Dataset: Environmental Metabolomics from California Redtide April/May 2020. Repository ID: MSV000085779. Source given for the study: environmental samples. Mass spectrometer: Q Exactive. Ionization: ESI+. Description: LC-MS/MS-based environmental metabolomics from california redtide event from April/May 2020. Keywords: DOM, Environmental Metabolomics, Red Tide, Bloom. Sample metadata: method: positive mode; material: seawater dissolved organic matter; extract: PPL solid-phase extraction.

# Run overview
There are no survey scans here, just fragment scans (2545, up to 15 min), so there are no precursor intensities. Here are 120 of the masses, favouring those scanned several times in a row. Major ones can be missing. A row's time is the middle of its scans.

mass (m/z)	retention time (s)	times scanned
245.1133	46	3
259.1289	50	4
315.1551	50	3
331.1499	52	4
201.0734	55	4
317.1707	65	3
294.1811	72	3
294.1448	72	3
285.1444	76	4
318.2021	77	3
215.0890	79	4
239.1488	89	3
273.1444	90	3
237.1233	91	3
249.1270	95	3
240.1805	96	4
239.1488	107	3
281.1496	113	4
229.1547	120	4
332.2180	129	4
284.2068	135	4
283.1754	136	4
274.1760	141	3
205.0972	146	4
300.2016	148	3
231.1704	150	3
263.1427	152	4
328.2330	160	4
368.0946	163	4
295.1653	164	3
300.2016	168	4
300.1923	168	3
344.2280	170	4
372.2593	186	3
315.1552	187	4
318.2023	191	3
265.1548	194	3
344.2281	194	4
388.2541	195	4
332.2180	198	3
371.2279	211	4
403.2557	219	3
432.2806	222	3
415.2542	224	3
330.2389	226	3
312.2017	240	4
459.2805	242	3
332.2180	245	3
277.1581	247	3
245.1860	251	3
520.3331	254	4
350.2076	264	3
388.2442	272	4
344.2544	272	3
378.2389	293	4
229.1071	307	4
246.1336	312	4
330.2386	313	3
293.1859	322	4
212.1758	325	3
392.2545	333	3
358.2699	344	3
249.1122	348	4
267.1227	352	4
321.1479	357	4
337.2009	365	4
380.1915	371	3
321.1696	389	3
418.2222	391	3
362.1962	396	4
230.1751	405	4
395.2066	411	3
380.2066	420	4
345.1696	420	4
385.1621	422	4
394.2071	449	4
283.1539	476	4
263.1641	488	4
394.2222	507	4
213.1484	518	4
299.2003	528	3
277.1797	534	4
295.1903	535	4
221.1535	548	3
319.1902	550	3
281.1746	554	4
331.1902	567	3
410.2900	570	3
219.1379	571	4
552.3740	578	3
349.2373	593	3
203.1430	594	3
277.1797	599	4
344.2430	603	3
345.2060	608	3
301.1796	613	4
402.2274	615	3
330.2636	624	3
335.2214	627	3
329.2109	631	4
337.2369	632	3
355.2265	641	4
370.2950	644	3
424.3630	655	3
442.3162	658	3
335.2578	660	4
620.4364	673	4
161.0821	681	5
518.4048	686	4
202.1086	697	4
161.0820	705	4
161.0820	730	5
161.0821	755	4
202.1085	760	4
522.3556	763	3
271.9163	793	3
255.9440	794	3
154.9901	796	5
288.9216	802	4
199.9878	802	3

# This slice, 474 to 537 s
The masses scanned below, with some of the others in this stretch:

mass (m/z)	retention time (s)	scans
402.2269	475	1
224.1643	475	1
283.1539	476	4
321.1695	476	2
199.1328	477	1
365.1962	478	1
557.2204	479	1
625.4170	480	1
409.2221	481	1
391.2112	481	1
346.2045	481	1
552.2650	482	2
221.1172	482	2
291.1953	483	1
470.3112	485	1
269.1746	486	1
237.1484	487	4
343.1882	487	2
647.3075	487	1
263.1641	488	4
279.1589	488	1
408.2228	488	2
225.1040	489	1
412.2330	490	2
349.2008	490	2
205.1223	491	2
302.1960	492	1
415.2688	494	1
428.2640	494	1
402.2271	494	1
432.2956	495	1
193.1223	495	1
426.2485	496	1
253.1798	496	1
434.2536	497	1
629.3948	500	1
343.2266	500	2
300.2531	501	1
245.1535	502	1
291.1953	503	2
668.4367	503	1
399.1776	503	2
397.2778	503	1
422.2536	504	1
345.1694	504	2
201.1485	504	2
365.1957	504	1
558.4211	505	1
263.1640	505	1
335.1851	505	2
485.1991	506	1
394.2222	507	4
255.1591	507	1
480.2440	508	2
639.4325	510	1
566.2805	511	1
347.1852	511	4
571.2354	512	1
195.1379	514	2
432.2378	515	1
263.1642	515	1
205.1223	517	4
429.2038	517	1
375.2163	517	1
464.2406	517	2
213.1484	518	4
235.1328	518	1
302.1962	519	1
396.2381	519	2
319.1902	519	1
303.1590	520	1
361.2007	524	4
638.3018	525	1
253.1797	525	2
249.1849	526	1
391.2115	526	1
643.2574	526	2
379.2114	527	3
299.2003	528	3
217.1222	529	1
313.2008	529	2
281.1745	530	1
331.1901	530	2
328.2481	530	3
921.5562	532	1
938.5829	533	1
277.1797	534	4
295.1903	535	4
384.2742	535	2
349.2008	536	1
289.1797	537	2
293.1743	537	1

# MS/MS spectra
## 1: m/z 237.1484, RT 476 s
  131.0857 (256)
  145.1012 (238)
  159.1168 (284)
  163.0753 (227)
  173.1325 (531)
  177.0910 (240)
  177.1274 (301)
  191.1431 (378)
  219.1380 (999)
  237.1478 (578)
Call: Likely formula C14H20O3 ([M+H]+, ion C14H21O3+). (p = 0.93).
Annotated peaks:
m/z 159.1168 C12H15+ (C2H6O3 lost)
m/z 163.0753 C10H11O2+ (C4H10O lost)
m/z 173.1325 C13H17+ (CH2O2 + H2O lost)
m/z 177.0910 C11H13O2+ (C3H8O lost)
m/z 177.1274 C12H17O+ (C2H4O2 lost)
m/z 191.1431 C13H19O+ (CH2O2 lost)
m/z 219.1380 C14H19O2+ (H2O lost)
m/z 237.1478 C14H21O3+ (precursor)

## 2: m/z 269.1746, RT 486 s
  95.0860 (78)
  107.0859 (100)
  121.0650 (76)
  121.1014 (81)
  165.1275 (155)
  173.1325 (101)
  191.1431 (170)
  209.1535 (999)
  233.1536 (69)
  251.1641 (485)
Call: Likely formula C15H24O4 ([M+H]+, ion C15H25O4+). (p = 0.92).
Annotated peaks:
m/z 95.0860 C7H11+
m/z 107.0859 C8H11+
m/z 121.0650 C8H9O+
m/z 165.1275 C11H17O+
m/z 173.1325 C13H17+
m/z 191.1431 C13H19O+ (C2H6O3 lost)
m/z 209.1535 C13H21O2+ (C2H4O2 lost)
m/z 233.1536 C15H21O2+ (2 H2O lost)
m/z 251.1641 C15H23O3+ (H2O lost)

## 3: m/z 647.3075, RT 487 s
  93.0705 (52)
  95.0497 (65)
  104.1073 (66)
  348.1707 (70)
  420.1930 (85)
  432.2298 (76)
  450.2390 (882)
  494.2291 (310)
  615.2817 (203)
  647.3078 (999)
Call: Likely formula C35H42N4O8 ([M+H]+, ion C35H43N4O8+). (p = 0.90).
Annotated peaks:
m/z 93.0705 C7H9+
m/z 95.0497 C6H7O+
m/z 104.1073 C5H14NO+
m/z 348.1707 C21H22N3O2+
m/z 420.1930 C24H26N3O4+
m/z 450.2390 C26H32N3O4+
m/z 494.2291 C27H32N3O6+
m/z 615.2817 C34H39N4O7+ (CH4O lost)
m/z 647.3078 C35H43N4O8+ (precursor)

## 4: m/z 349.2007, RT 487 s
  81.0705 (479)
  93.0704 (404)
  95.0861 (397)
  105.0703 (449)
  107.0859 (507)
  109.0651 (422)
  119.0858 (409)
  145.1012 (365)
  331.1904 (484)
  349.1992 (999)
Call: Likely formula C20H28O5 ([M+H]+, ion C20H29O5+). (p = 0.85).
Annotated peaks:
m/z 81.0705 C6H9+
m/z 93.0704 C7H9+
m/z 95.0861 C7H11+
m/z 105.0703 C8H9+
m/z 107.0859 C8H11+
m/z 109.0651 C7H9O+
m/z 119.0858 C9H11+
m/z 331.1904 C20H27O4+ (H2O lost)
m/z 349.1992 C20H29O5+ (precursor)

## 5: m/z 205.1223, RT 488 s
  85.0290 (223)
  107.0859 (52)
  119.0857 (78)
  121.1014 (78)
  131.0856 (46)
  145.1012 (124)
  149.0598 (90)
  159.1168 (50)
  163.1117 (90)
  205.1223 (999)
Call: Composition C13H17O2+; not identified further. (p = 1.00).
Annotated peaks:
m/z 85.0290 C4H5O2+
m/z 107.0859 C8H11+ (C5H6O2 lost)
m/z 119.0857 C9H11+ (C4H6O2 lost)
m/z 149.0598 C9H9O2+ (C4H8 lost)
m/z 159.1168 C12H15+ (CH2O2 lost)
m/z 163.1117 C11H15O+ (C2H2O lost)
m/z 205.1223 C13H17O2+ (precursor)

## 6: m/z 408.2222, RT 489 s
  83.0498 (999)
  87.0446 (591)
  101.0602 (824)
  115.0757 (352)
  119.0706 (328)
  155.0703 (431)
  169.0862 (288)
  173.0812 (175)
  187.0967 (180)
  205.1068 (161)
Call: Likely formula C18H30O9 ([M+NH4]+, ion C18H34NO9+). (p = 0.97). Class: Carboxylic acids and derivatives.
Annotated peaks:
m/z 83.0498 C5H7O+
m/z 87.0446 C4H7O2+
m/z 101.0602 C5H9O2+
m/z 115.0757 C6H11O2+
m/z 119.0706 C5H11O3+
m/z 155.0703 C8H11O3+
m/z 169.0862 C9H13O3+
m/z 173.0812 C8H13O4+
m/z 187.0967 C9H15O4+
m/z 205.1068 C9H17O5+

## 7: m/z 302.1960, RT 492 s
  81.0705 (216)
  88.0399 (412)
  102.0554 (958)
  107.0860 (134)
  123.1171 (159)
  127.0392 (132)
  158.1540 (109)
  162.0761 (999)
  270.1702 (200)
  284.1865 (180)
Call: Tentatively Glu-C10:0, CCCCCCCCCC(=O)NC(CCC(=O)O)C(=O)O or a related isomer (C15H27NO5, [M+H]+). (p = 0.51).
Annotated peaks:
m/z 81.0705 C6H9+
m/z 88.0399 C3H6NO2+
m/z 102.0554 C4H8NO2+
m/z 107.0860 C8H11+
m/z 123.1171 C9H15+
m/z 127.0392 C6H7O3+
m/z 158.1540 C9H20NO+
m/z 162.0761 C6H12NO4+
m/z 270.1702 C14H24NO4+ (CH4O lost)
m/z 284.1865 C15H26NO4+ (H2O lost)

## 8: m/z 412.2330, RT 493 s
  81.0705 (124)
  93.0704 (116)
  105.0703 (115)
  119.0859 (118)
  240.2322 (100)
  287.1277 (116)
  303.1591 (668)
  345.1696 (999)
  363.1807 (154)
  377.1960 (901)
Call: Likely formula C21H30O7 ([M+NH4]+, ion C21H34NO7+). (p = 0.91).
Annotated peaks:
m/z 81.0705 C6H9+
m/z 93.0704 C7H9+
m/z 105.0703 C8H9+
m/z 119.0859 C9H11+
m/z 240.2322 C15H30NO+
m/z 303.1591 C18H23O4+
m/z 345.1696 C20H25O5+
m/z 363.1807 C20H27O6+
m/z 377.1960 C21H29O6+ (H2O + NH3 lost)

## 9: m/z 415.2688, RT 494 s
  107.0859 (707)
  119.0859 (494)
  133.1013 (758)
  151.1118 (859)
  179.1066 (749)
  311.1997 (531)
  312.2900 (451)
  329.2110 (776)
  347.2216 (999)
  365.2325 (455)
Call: Likely formula C22H38O7 ([M+H]+, ion C22H39O7+). (p = 0.93).
Annotated peaks:
m/z 107.0859 C8H11+
m/z 119.0859 C9H11+
m/z 151.1118 C10H15O+
m/z 179.1066 C11H15O2+
m/z 311.1997 C21H27O2+
m/z 329.2110 C21H29O3+
m/z 347.2216 C21H31O4+
m/z 365.2325 C21H33O5+

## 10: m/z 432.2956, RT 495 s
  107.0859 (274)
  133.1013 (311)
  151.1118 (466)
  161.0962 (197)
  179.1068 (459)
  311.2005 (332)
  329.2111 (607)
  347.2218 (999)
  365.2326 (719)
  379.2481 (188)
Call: Elutes with scan 9, and the two masses fit one molecule, C22H38O7, as [M+H]+ there and [M+NH4]+ here. The ion is then C22H42NO7+.
Annotated peaks:
m/z 107.0859 C8H11+
m/z 151.1118 C10H15O+
m/z 161.0962 C11H13O+
m/z 179.1068 C11H15O2+
m/z 329.2111 C21H29O3+
m/z 347.2218 C21H31O4+
m/z 365.2326 C21H33O5+
m/z 379.2481 C22H35O5+ (2 H2O + NH3 lost)

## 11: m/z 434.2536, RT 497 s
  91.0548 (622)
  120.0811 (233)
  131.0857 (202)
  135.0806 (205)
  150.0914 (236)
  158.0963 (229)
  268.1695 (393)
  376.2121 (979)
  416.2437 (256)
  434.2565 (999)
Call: Likely formula C24H35NO6 ([M+H]+, ion C24H36NO6+). (p = 0.88).
Annotated peaks:
m/z 91.0548 C7H7+
m/z 120.0811 C8H10N+
m/z 150.0914 C9H12NO+
m/z 158.0963 C11H12N+
m/z 268.1695 C18H22NO+
m/z 376.2121 C21H30NO5+ (C3H6O lost)
m/z 416.2437 C24H34NO5+ (H2O lost)
m/z 434.2565 C24H36NO6+ (precursor)

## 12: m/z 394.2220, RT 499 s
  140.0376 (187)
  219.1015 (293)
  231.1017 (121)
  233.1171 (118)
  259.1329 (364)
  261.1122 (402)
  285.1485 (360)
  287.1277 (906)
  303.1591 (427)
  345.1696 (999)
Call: Likely formula C21H28O6 ([M+NH4]+, ion C21H32NO6+). (p = 0.98).
Annotated peaks:
m/z 219.1015 C13H15O3+
m/z 231.1017 C14H15O3+
m/z 233.1171 C14H17O3+
m/z 259.1329 C16H19O3+
m/z 261.1122 C15H17O4+
m/z 285.1485 C18H21O3+
m/z 303.1591 C18H23O4+ (C3H9NO2 lost)
m/z 345.1696 C20H25O5+

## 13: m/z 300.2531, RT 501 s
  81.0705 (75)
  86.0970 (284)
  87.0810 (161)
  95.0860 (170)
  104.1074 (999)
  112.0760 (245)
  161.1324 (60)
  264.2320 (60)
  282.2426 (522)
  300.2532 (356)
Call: Likely formula C17H33NO3 ([M+H]+, ion C17H34NO3+). (p = 0.93).
Annotated peaks:
m/z 81.0705 C6H9+
m/z 86.0970 C5H12N+
m/z 87.0810 C5H11O+
m/z 95.0860 C7H11+
m/z 104.1074 C5H14NO+
m/z 112.0760 C6H10NO+
m/z 161.1324 C12H17+
m/z 264.2320 C17H30NO+ (2 H2O lost)
m/z 282.2426 C17H32NO2+ (H2O lost)
m/z 300.2532 C17H34NO3+ (precursor)

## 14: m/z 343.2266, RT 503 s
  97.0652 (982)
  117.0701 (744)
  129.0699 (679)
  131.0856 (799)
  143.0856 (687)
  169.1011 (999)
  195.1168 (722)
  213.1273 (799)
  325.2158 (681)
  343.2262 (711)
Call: Composition C22H31O3+; not identified further. (p = 1.00).
Annotated peaks:
m/z 97.0652 C6H9O+
m/z 117.0701 C9H9+
m/z 129.0699 C10H9+
m/z 143.0856 C11H11+
m/z 169.1011 C13H13+
m/z 195.1168 C15H15+
m/z 213.1273 C15H17O+
m/z 325.2158 C22H29O2+ (H2O lost)
m/z 343.2262 C22H31O3+ (precursor)

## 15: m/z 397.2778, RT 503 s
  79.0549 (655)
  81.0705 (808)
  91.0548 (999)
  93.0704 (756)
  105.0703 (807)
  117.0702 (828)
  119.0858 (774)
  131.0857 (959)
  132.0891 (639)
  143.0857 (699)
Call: Likely formula C22H34O5 ([M+NH4]+, ion C22H38NO5+). The selected precursor is its M+1 isotope peak. (p = 0.84)

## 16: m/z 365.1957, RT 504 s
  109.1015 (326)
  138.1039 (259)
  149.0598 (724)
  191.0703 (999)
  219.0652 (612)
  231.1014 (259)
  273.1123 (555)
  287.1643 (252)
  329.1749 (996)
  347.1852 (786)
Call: Likely formula C20H28O6 ([M+H]+, ion C20H29O6+). (p = 0.95).
Annotated peaks:
m/z 109.1015 C8H13+
m/z 149.0598 C9H9O2+
m/z 191.0703 C11H11O3+
m/z 219.0652 C12H11O4+
m/z 231.1014 C14H15O3+
m/z 287.1643 C18H23O3+ (C2H6O3 lost)
m/z 329.1749 C20H25O4+ (2 H2O lost)
m/z 347.1852 C20H27O5+ (H2O lost)

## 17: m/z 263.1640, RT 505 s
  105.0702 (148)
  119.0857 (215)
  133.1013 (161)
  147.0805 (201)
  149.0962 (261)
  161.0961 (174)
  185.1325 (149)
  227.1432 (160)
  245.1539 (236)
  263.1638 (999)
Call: Composition C16H23O3+; not identified further. (p = 1.00).
Annotated peaks:
m/z 105.0702 C8H9+
m/z 119.0857 C9H11+
m/z 147.0805 C10H11O+
m/z 149.0962 C10H13O+
m/z 161.0961 C11H13O+
m/z 185.1325 C14H17+ (C2H6O3 lost)
m/z 227.1432 C16H19O+ (2 H2O lost)
m/z 245.1539 C16H21O2+ (H2O lost)
m/z 263.1638 C16H23O3+ (precursor)

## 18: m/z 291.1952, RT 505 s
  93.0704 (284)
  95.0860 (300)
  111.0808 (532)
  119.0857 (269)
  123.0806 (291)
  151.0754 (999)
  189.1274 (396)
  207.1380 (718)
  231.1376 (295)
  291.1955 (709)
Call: Composition C18H27O3+; not identified further. (p = 0.99).
Annotated peaks:
m/z 93.0704 C7H9+
m/z 95.0860 C7H11+
m/z 111.0808 C7H11O+
m/z 119.0857 C9H11+
m/z 151.0754 C9H11O2+
m/z 189.1274 C13H17O+
m/z 207.1380 C13H19O2+ (C5H8O lost)
m/z 231.1376 C15H19O2+ (C3H8O lost)
m/z 291.1955 C18H27O3+ (precursor)

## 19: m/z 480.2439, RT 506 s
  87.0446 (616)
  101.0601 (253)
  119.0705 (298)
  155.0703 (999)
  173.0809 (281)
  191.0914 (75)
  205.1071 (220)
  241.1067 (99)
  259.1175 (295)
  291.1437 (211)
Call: Likely formula C21H34O11 ([M+NH4]+, ion C21H38NO11+). (p = 0.99).
Annotated peaks:
m/z 87.0446 C4H7O2+
m/z 101.0601 C5H9O2+
m/z 119.0705 C5H11O3+
m/z 155.0703 C8H11O3+
m/z 173.0809 C8H13O4+
m/z 191.0914 C8H15O5+
m/z 205.1071 C9H17O5+
m/z 241.1067 C12H17O5+
m/z 259.1175 C12H19O6+
m/z 291.1437 C13H23O7+
Candidates for C21H34O11 [M+NH4]+, with the chance of each:
COC(=O)CC(C)OC(=O)CC(C)OC(=O)CC(C)OC(=O)CC(C)OC(=O)CC(C)O (in silico): 0.18
other: 0.82

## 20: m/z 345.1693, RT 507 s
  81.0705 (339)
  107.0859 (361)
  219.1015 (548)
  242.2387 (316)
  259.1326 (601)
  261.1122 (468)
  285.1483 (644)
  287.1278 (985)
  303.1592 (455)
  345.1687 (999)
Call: Composition C20H25O5+; not identified further. (p = 1.00).
Annotated peaks:
m/z 81.0705 C6H9+
m/z 107.0859 C8H11+
m/z 219.1015 C13H15O3+
m/z 259.1326 C16H19O3+ (C4H6O2 lost)
m/z 261.1122 C15H17O4+ (C5H8O lost)
m/z 285.1483 C18H21O3+ (C2H4O2 lost)
m/z 287.1278 C17H19O4+ (C3H6O lost)
m/z 303.1592 C18H23O4+ (C2H2O lost)
m/z 345.1687 C20H25O5+ (precursor)

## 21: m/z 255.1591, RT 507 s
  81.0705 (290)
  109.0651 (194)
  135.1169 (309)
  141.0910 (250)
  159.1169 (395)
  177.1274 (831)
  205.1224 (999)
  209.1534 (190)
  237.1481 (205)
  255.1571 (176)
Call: Likely formula C14H22O4 ([M+H]+, ion C14H23O4+). (p = 0.87).
Annotated peaks:
m/z 81.0705 C6H9+
m/z 109.0651 C7H9O+
m/z 135.1169 C10H15+
m/z 141.0910 C8H13O2+
m/z 159.1169 C12H15+
m/z 177.1274 C12H17O+ (C2H6O3 lost)
m/z 205.1224 C13H17O2+
m/z 209.1534 C13H21O2+ (CH2O2 lost)
m/z 237.1481 C14H21O3+ (H2O lost)
m/z 255.1571 C14H23O4+ (precursor)

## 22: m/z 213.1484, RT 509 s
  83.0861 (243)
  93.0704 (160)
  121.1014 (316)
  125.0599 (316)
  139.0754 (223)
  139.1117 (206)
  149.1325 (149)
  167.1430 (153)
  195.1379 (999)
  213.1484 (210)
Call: Likely formula C12H20O3 ([M+H]+, ion C12H21O3+). (p = 0.95).
Annotated peaks:
m/z 83.0861 C6H11+
m/z 93.0704 C7H9+
m/z 125.0599 C7H9O2+ (C5H12O lost)
m/z 139.0754 C8H11O2+ (C4H10O lost)
m/z 139.1117 C9H15O+ (C3H6O2 lost)
m/z 149.1325 C11H17+ (CH2O2 + H2O lost)
m/z 167.1430 C11H19O+ (CH2O2 lost)
m/z 195.1379 C12H19O2+ (H2O lost)
m/z 213.1484 C12H21O3+ (precursor)

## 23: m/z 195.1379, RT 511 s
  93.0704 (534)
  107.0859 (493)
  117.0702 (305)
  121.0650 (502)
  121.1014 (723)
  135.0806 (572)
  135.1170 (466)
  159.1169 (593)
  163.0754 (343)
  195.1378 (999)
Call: Elutes with scan 22, and together they fit one molecule, C12H20O3, as [M+H]+ there and [M+H-H2O]+ here. The ion is then C12H19O2+.
Annotated peaks:
m/z 93.0704 C7H9+
m/z 107.0859 C8H11+ (C4H8O2 lost)
m/z 117.0702 C9H9+
m/z 121.0650 C8H9O+ (C4H10O lost)
m/z 135.1170 C10H15+ (C2H4O2 lost)
m/z 159.1169 C12H15+ (2 H2O lost)
m/z 195.1378 C12H19O2+ (precursor)

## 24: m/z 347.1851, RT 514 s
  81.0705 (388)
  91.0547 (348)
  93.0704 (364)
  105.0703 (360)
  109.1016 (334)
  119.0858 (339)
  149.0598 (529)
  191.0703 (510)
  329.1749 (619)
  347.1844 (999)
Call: Composition C20H27O5+; not identified further. (p = 0.99).
Annotated peaks:
m/z 81.0705 C6H9+
m/z 91.0547 C7H7+
m/z 93.0704 C7H9+
m/z 105.0703 C8H9+
m/z 109.1016 C8H13+
m/z 119.0858 C9H11+
m/z 149.0598 C9H9O2+
m/z 191.0703 C11H11O3+
m/z 329.1749 C20H25O4+ (H2O lost)
m/z 347.1844 C20H27O5+ (precursor)

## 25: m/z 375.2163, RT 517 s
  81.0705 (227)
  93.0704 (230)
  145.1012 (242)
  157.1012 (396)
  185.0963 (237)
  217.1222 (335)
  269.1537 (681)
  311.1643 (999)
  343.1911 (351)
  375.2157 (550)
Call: Composition C22H31O5+; not identified further. (p = 0.99).
Annotated peaks:
m/z 81.0705 C6H9+
m/z 93.0704 C7H9+
m/z 157.1012 C12H13+
m/z 185.0963 C13H13O+
m/z 217.1222 C14H17O2+
m/z 269.1537 C18H21O2+
m/z 311.1643 C20H23O3+
m/z 343.1911 C21H27O4+ (CH4O lost)
m/z 375.2157 C22H31O5+ (precursor)

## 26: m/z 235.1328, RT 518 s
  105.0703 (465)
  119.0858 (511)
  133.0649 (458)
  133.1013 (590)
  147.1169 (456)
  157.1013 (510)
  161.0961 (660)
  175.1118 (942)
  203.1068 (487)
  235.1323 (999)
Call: Composition C14H19O3+; not identified further. (p = 1.00).
Annotated peaks:
m/z 105.0703 C8H9+
m/z 119.0858 C9H11+
m/z 133.0649 C9H9O+
m/z 147.1169 C11H15+ (C3H4O3 lost)
m/z 157.1013 C12H13+ (C2H6O3 lost)
m/z 161.0961 C11H13O+ (C3H6O2 lost)
m/z 175.1118 C12H15O+ (C2H4O2 lost)
m/z 203.1068 C13H15O2+ (CH4O lost)
m/z 235.1323 C14H19O3+ (precursor)

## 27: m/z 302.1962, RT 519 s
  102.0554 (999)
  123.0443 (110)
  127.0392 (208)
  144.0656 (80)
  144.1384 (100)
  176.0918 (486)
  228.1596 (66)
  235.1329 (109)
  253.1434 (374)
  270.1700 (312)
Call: Likely formula C15H27NO5 ([M+H]+, ion C15H28NO5+). (p = 0.93).
Annotated peaks:
m/z 102.0554 C4H8NO2+
m/z 123.0443 C7H7O2+
m/z 127.0392 C6H7O3+
m/z 144.0656 C6H10NO3+
m/z 144.1384 C8H18NO+
m/z 176.0918 C7H14NO4+
m/z 228.1596 C12H22NO3+ (C3H6O2 lost)
m/z 235.1329 C14H19O3+
m/z 253.1434 C14H21O4+
m/z 270.1700 C14H24NO4+ (CH4O lost)

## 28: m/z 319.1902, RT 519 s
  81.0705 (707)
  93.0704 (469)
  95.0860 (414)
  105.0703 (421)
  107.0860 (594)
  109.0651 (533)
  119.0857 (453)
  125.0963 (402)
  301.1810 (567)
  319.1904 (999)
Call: Composition C19H27O4+; not identified further. (p = 1.00).
Annotated peaks:
m/z 81.0705 C6H9+
m/z 93.0704 C7H9+
m/z 95.0860 C7H11+
m/z 105.0703 C8H9+
m/z 107.0860 C8H11+
m/z 109.0651 C7H9O+
m/z 119.0857 C9H11+
m/z 125.0963 C8H13O+
m/z 301.1810 C19H25O3+ (H2O lost)
m/z 319.1904 C19H27O4+ (precursor)

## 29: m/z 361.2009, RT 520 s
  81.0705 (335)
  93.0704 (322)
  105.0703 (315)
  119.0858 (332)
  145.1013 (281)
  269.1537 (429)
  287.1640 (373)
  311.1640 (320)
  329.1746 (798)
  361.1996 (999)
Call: Composition C21H29O5+; not identified further. (p = 1.00).
Annotated peaks:
m/z 81.0705 C6H9+
m/z 93.0704 C7H9+
m/z 105.0703 C8H9+
m/z 119.0858 C9H11+
m/z 269.1537 C18H21O2+ (C3H8O3 lost)
m/z 287.1640 C18H23O3+ (C3H6O2 lost)
m/z 311.1640 C20H23O3+
m/z 329.1746 C20H25O4+ (CH4O lost)
m/z 361.1996 C21H29O5+ (precursor)

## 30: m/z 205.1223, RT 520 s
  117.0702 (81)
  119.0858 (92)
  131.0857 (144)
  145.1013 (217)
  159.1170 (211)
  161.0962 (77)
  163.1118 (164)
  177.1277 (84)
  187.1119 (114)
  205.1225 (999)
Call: Composition C13H17O2+; not identified further. (p = 1.00).
Annotated peaks:
m/z 117.0702 C9H9+ (C4H8O2 lost)
m/z 119.0858 C9H11+ (C4H6O2 lost)
m/z 159.1170 C12H15+ (CH2O2 lost)
m/z 161.0962 C11H13O+ (C2H4O lost)
m/z 163.1118 C11H15O+ (C2H2O lost)
m/z 177.1277 C12H17O+ (CO lost)
m/z 187.1119 C13H15O+ (H2O lost)
m/z 205.1225 C13H17O2+ (precursor)

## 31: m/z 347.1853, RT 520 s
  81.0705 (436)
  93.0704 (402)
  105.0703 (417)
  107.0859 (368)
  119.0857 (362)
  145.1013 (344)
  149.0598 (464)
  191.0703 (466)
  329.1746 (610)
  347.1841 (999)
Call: Composition C20H27O5+; not identified further. (p = 0.99).
Annotated peaks:
m/z 81.0705 C6H9+
m/z 93.0704 C7H9+
m/z 105.0703 C8H9+
m/z 107.0859 C8H11+
m/z 119.0857 C9H11+
m/z 149.0598 C9H9O2+
m/z 191.0703 C11H11O3+
m/z 329.1746 C20H25O4+ (H2O lost)
m/z 347.1841 C20H27O5+ (precursor)

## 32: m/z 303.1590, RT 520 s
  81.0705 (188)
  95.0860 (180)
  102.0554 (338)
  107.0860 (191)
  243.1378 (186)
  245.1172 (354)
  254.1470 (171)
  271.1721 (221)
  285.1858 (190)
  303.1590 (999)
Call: Composition C18H23O4+; not identified further. (p = 1.00).
Annotated peaks:
m/z 81.0705 C6H9+
m/z 95.0860 C7H11+
m/z 107.0860 C8H11+
m/z 243.1378 C16H19O2+ (C2H4O2 lost)
m/z 245.1172 C15H17O3+ (C3H6O lost)
m/z 303.1590 C18H23O4+ (precursor)

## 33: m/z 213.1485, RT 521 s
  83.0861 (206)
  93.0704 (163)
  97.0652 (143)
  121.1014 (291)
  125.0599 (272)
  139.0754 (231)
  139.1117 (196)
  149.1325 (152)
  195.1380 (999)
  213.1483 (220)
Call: Likely formula C12H20O3 ([M+H]+, ion C12H21O3+). (p = 0.96).
Annotated peaks:
m/z 83.0861 C6H11+
m/z 93.0704 C7H9+
m/z 97.0652 C6H9O+
m/z 125.0599 C7H9O2+ (C5H12O lost)
m/z 139.0754 C8H11O2+ (C4H10O lost)
m/z 139.1117 C9H15O+ (C3H6O2 lost)
m/z 149.1325 C11H17+ (CH2O2 + H2O lost)
m/z 195.1380 C12H19O2+ (H2O lost)
m/z 213.1483 C12H21O3+ (precursor)

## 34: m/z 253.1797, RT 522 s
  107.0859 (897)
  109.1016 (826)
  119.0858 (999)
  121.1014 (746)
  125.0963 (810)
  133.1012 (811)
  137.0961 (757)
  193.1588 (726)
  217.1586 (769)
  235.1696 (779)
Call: Likely formula C15H24O3 ([M+H]+, ion C15H25O3+). (p = 0.76).
Annotated peaks:
m/z 107.0859 C8H11+
m/z 109.1016 C8H13+
m/z 119.0858 C9H11+
m/z 125.0963 C8H13O+
m/z 137.0961 C9H13O+
m/z 193.1588 C13H21O+ (C2H4O2 lost)
m/z 217.1586 C15H21O+ (2 H2O lost)
m/z 235.1696 C15H23O2+ (H2O lost)

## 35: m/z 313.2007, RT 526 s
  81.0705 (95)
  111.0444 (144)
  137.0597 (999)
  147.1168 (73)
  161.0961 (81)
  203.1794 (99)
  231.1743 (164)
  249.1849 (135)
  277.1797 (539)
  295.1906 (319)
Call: Composition C17H29O5+; not identified further. (p = 0.99).
Annotated peaks:
m/z 81.0705 C6H9+
m/z 111.0444 C6H7O2+
m/z 137.0597 C8H9O2+
m/z 147.1168 C11H15+
m/z 161.0961 C11H13O+
m/z 203.1794 C15H23+
m/z 231.1743 C16H23O+
m/z 249.1849 C16H25O2+ (CH2O2 + H2O lost)
m/z 277.1797 C17H25O3+ (2 H2O lost)
m/z 295.1906 C17H27O4+ (H2O lost)

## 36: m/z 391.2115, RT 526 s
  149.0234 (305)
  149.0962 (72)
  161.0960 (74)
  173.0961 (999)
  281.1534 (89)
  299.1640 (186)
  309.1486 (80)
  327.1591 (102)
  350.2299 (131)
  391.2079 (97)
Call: Likely formula C22H30O6 ([M+H]+, ion C22H31O6+). (p = 0.95).
Annotated peaks:
m/z 149.0234 C8H5O3+
m/z 149.0962 C10H13O+
m/z 161.0960 C11H13O+
m/z 173.0961 C12H13O+
m/z 281.1534 C19H21O2+
m/z 299.1640 C19H23O3+ (C3H8O3 lost)
m/z 309.1486 C20H21O3+
m/z 327.1591 C20H23O4+
m/z 391.2079 C22H31O6+ (precursor)

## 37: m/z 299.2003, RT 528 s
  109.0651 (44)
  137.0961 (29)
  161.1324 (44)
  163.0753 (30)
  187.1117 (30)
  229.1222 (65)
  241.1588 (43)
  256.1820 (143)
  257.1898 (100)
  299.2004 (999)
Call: Composition C20H27O2+; not identified further. (p = 1.00).
Annotated peaks:
m/z 109.0651 C7H9O+
m/z 137.0961 C9H13O+
m/z 161.1324 C12H17+
m/z 163.0753 C10H11O2+
m/z 187.1117 C13H15O+
m/z 229.1222 C15H17O2+ (C5H10 lost)
m/z 241.1588 C17H21O+ (C3H6O lost)
m/z 256.1820 C18H24O+•
m/z 257.1898 C18H25O+ (C2H2O lost)
m/z 299.2004 C20H27O2+ (precursor)

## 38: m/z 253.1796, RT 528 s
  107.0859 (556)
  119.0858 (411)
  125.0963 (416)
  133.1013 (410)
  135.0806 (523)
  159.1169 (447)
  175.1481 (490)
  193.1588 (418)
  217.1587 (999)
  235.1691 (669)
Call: Composition C15H25O3+; not identified further. (p = 1.00).
Annotated peaks:
m/z 107.0859 C8H11+
m/z 119.0858 C9H11+
m/z 125.0963 C8H13O+
m/z 159.1169 C12H15+
m/z 175.1481 C13H19+ (C2H6O3 lost)
m/z 193.1588 C13H21O+ (C2H4O2 lost)
m/z 217.1587 C15H21O+ (2 H2O lost)
m/z 235.1691 C15H23O2+ (H2O lost)

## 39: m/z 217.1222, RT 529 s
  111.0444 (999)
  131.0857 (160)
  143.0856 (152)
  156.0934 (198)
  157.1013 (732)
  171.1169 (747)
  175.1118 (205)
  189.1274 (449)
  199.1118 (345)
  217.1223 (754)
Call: Composition C14H17O2+; not identified further. (p = 1.00).
Annotated peaks:
m/z 111.0444 C6H7O2+
m/z 143.0856 C11H11+ (C3H6O2 lost)
m/z 156.0934 C12H12+•
m/z 157.1013 C12H13+ (C2H4O2 lost)
m/z 171.1169 C13H15+ (CH2O2 lost)
m/z 175.1118 C12H15O+ (C2H2O lost)
m/z 189.1274 C13H17O+ (CO lost)
m/z 199.1118 C14H15O+ (H2O lost)
m/z 217.1223 C14H17O2+ (precursor)

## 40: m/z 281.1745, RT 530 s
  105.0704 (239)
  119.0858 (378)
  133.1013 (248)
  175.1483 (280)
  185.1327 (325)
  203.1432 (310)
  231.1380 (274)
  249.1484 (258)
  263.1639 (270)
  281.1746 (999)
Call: Best formula C16H24O4 as [M+H]+; not identified further.
Annotated peaks:
m/z 105.0704 C8H9+
m/z 119.0858 C9H11+
m/z 175.1483 C13H19+
m/z 185.1327 C14H17+
m/z 203.1432 C14H19O+ (C2H6O3 lost)
m/z 231.1380 C15H19O2+
m/z 249.1484 C15H21O3+ (CH4O lost)
m/z 263.1639 C16H23O3+ (H2O lost)
m/z 281.1746 C16H25O4+ (precursor)

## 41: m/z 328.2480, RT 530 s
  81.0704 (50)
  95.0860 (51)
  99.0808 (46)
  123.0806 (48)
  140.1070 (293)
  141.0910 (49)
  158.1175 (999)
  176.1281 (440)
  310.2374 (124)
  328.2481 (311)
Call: C18H33NO4, [M+H]+: CC(C)CC1NC(=O)CCCCCCCC(C)OC(=O)CC1O or an isomer (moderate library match).
Annotated peaks:
m/z 140.1070 C8H14NO+
m/z 158.1175 C8H16NO2+
m/z 176.1281 C8H18NO3+
m/z 310.2374 C18H32NO3+ (H2O lost)
m/z 328.2481 C18H34NO4+ (precursor)

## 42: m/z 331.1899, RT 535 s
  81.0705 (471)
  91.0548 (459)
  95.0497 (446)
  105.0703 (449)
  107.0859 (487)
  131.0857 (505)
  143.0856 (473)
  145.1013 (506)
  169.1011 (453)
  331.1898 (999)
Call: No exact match. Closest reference: 4-Androsten-11beta-ol-3,17-dione, CC12CC(O)C3C(CCC4=CC(=O)CCC43C)C1CCC2=O ([M+H]+ 303.1955), shifted by +27.9949 (+CO). (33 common, 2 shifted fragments) So [M+H]+ of C20H26O4. The scaffold is a hypothesis.
Annotated peaks:
m/z 81.0705 C6H9+
m/z 91.0548 C7H7+
m/z 95.0497 C6H7O+
m/z 105.0703 C8H9+
m/z 107.0859 C8H11+
m/z 143.0856 C11H11+
m/z 169.1011 C13H13+
m/z 331.1898 C20H27O4+ (precursor)

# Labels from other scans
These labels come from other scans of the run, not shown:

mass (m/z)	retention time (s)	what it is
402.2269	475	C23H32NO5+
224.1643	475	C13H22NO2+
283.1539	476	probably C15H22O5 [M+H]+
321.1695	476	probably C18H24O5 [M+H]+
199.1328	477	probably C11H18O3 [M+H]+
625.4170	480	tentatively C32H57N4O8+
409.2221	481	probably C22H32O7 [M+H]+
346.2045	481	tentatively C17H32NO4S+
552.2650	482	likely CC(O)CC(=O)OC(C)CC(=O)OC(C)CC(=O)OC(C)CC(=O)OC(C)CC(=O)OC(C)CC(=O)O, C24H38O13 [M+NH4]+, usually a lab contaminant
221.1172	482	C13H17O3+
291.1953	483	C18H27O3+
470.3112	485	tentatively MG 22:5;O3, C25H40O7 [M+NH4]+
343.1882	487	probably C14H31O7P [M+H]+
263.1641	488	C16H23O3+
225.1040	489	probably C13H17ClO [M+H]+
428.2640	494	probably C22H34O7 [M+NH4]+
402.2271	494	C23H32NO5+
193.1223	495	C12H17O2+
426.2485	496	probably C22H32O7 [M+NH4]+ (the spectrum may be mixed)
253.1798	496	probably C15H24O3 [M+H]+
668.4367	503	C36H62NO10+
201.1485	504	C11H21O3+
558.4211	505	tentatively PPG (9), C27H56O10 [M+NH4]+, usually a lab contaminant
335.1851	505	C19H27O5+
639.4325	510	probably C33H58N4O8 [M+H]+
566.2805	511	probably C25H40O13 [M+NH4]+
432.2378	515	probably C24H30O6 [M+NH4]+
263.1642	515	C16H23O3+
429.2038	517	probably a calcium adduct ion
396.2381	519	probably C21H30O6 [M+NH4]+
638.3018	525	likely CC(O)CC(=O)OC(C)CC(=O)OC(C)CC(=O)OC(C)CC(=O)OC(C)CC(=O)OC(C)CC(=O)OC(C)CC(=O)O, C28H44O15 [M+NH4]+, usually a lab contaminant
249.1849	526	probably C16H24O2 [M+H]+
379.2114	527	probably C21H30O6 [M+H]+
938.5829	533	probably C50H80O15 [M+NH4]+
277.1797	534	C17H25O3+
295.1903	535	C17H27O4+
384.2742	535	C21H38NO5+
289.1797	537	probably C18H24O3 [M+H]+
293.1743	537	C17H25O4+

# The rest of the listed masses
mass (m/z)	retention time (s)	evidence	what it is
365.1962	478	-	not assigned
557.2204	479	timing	probably [M+Na]+ of the molecule that gives 552.2650 (C24H38O13), usually a lab contaminant
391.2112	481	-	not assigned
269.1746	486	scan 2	probably C15H24O4 [M+H]+
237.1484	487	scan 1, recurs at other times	probably C14H20O3 [M+H]+ (perhaps background, or a peak's tail)
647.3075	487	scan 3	probably C35H42N4O8 [M+H]+
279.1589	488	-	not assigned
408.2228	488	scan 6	probably C18H30O9 [M+NH4]+
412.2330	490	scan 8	probably C21H30O7 [M+NH4]+
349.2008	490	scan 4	probably C20H28O5 [M+H]+
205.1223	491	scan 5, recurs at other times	C13H17O2+ (perhaps background, or a peak's tail)
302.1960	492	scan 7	tentatively Glu-C10:0 or an isomer, C15H27NO5 [M+H]+
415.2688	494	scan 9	probably C22H38O7 [M+H]+
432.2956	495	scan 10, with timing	probably [M+NH4]+ of the molecule that gives 415.2688 (C22H38O7)
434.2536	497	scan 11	probably C24H35NO6 [M+H]+
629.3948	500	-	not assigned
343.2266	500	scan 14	C22H31O3+
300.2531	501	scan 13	probably C17H33NO3 [M+H]+
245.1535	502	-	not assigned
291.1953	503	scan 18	C18H27O3+
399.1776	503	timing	probably [M+Na]+ of the molecule that gives 394.2222 (C21H28O6)
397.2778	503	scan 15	perhaps an isotope peak of C22H38NO5+
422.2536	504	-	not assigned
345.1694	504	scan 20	C20H25O5+
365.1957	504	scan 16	probably C20H28O6 [M+H]+
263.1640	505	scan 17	C16H23O3+
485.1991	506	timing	probably [M+Na]+ of the molecule that gives 480.2440 (C21H34O11)
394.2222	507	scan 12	probably C21H28O6 [M+NH4]+
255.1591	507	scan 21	probably C14H22O4 [M+H]+
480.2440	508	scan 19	probably C21H34O11 [M+NH4]+
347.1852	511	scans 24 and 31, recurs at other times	C20H27O5+ (perhaps background, or a peak's tail)
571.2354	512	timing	probably [M+Na]+ of the molecule that gives 566.2805 (C25H40O13)
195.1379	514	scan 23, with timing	probably [M+H-H2O]+ of the molecule that gives 213.1484 (C12H20O3)
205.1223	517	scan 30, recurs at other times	C13H17O2+ (perhaps background, or a peak's tail)
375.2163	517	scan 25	C22H31O5+
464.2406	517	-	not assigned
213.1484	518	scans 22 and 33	probably C12H20O3 [M+H]+
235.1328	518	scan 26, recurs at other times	C14H19O3+ (perhaps background, or a peak's tail)
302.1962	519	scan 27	probably C15H27NO5 [M+H]+
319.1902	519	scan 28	C19H27O4+
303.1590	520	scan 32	C18H23O4+
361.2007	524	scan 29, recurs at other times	C21H29O5+ (perhaps background, or a peak's tail)
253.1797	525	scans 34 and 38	probably C15H24O3 [M+H]+
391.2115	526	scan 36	probably C22H30O6 [M+H]+
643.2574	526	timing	probably [M+Na]+ of the molecule that gives 638.3018 (C28H44O15), usually a lab contaminant
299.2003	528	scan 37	C20H27O2+
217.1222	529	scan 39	C14H17O2+
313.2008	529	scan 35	C17H29O5+
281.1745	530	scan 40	probably C16H24O4 [M+H]+
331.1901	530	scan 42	probably C20H26O4 [M+H]+
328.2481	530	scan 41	tentatively CC(C)CC1NC(=O)CCCCCCCC(C)OC(=O)CC1O or an isomer, C18H33NO4 [M+H]+
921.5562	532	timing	probably [M+H]+ of the molecule that gives 938.5829 (C50H80O15)
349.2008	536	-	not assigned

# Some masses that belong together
- At 482 s, 2 masses probably come from one molecule, likely CC(O)CC(=O)OC(C)CC(=O)OC(C)CC(=O)OC(C)CC(=O)OC(C)CC(=O)OC(C)CC(=O)O (C24H38O13), usually a lab contaminant: 552.2650 [M+NH4]+ and 557.2204 [M+Na]+.
- At 494 s, 2 masses probably come from one molecule, C22H38O7: 415.2688 [M+H]+ and 432.2956 [M+NH4]+.
- At 507 s, 2 masses probably come from one molecule, C21H28O6: 394.2222 [M+NH4]+ and 399.1776 [M+Na]+.
- At 508 s, 2 masses probably come from one molecule, C21H34O11: 480.2440 [M+NH4]+ and 485.1991 [M+Na]+.
- At 511 s, 2 masses probably come from one molecule, C25H40O13: 566.2805 [M+NH4]+ and 571.2354 [M+Na]+.
- At 518 s, 2 masses probably come from one molecule, C12H20O3: 213.1484 [M+H]+ and 195.1379 [M+H-H2O]+.
- At 525 s, 2 masses probably come from one molecule, likely CC(O)CC(=O)OC(C)CC(=O)OC(C)CC(=O)OC(C)CC(=O)OC(C)CC(=O)OC(C)CC(=O)OC(C)CC(=O)O (C28H44O15), usually a lab contaminant: 638.3018 [M+NH4]+ and 643.2574 [M+Na]+.
- At 533 s, 2 masses probably come from one molecule, C50H80O15: 938.5829 [M+NH4]+ and 921.5562 [M+H]+.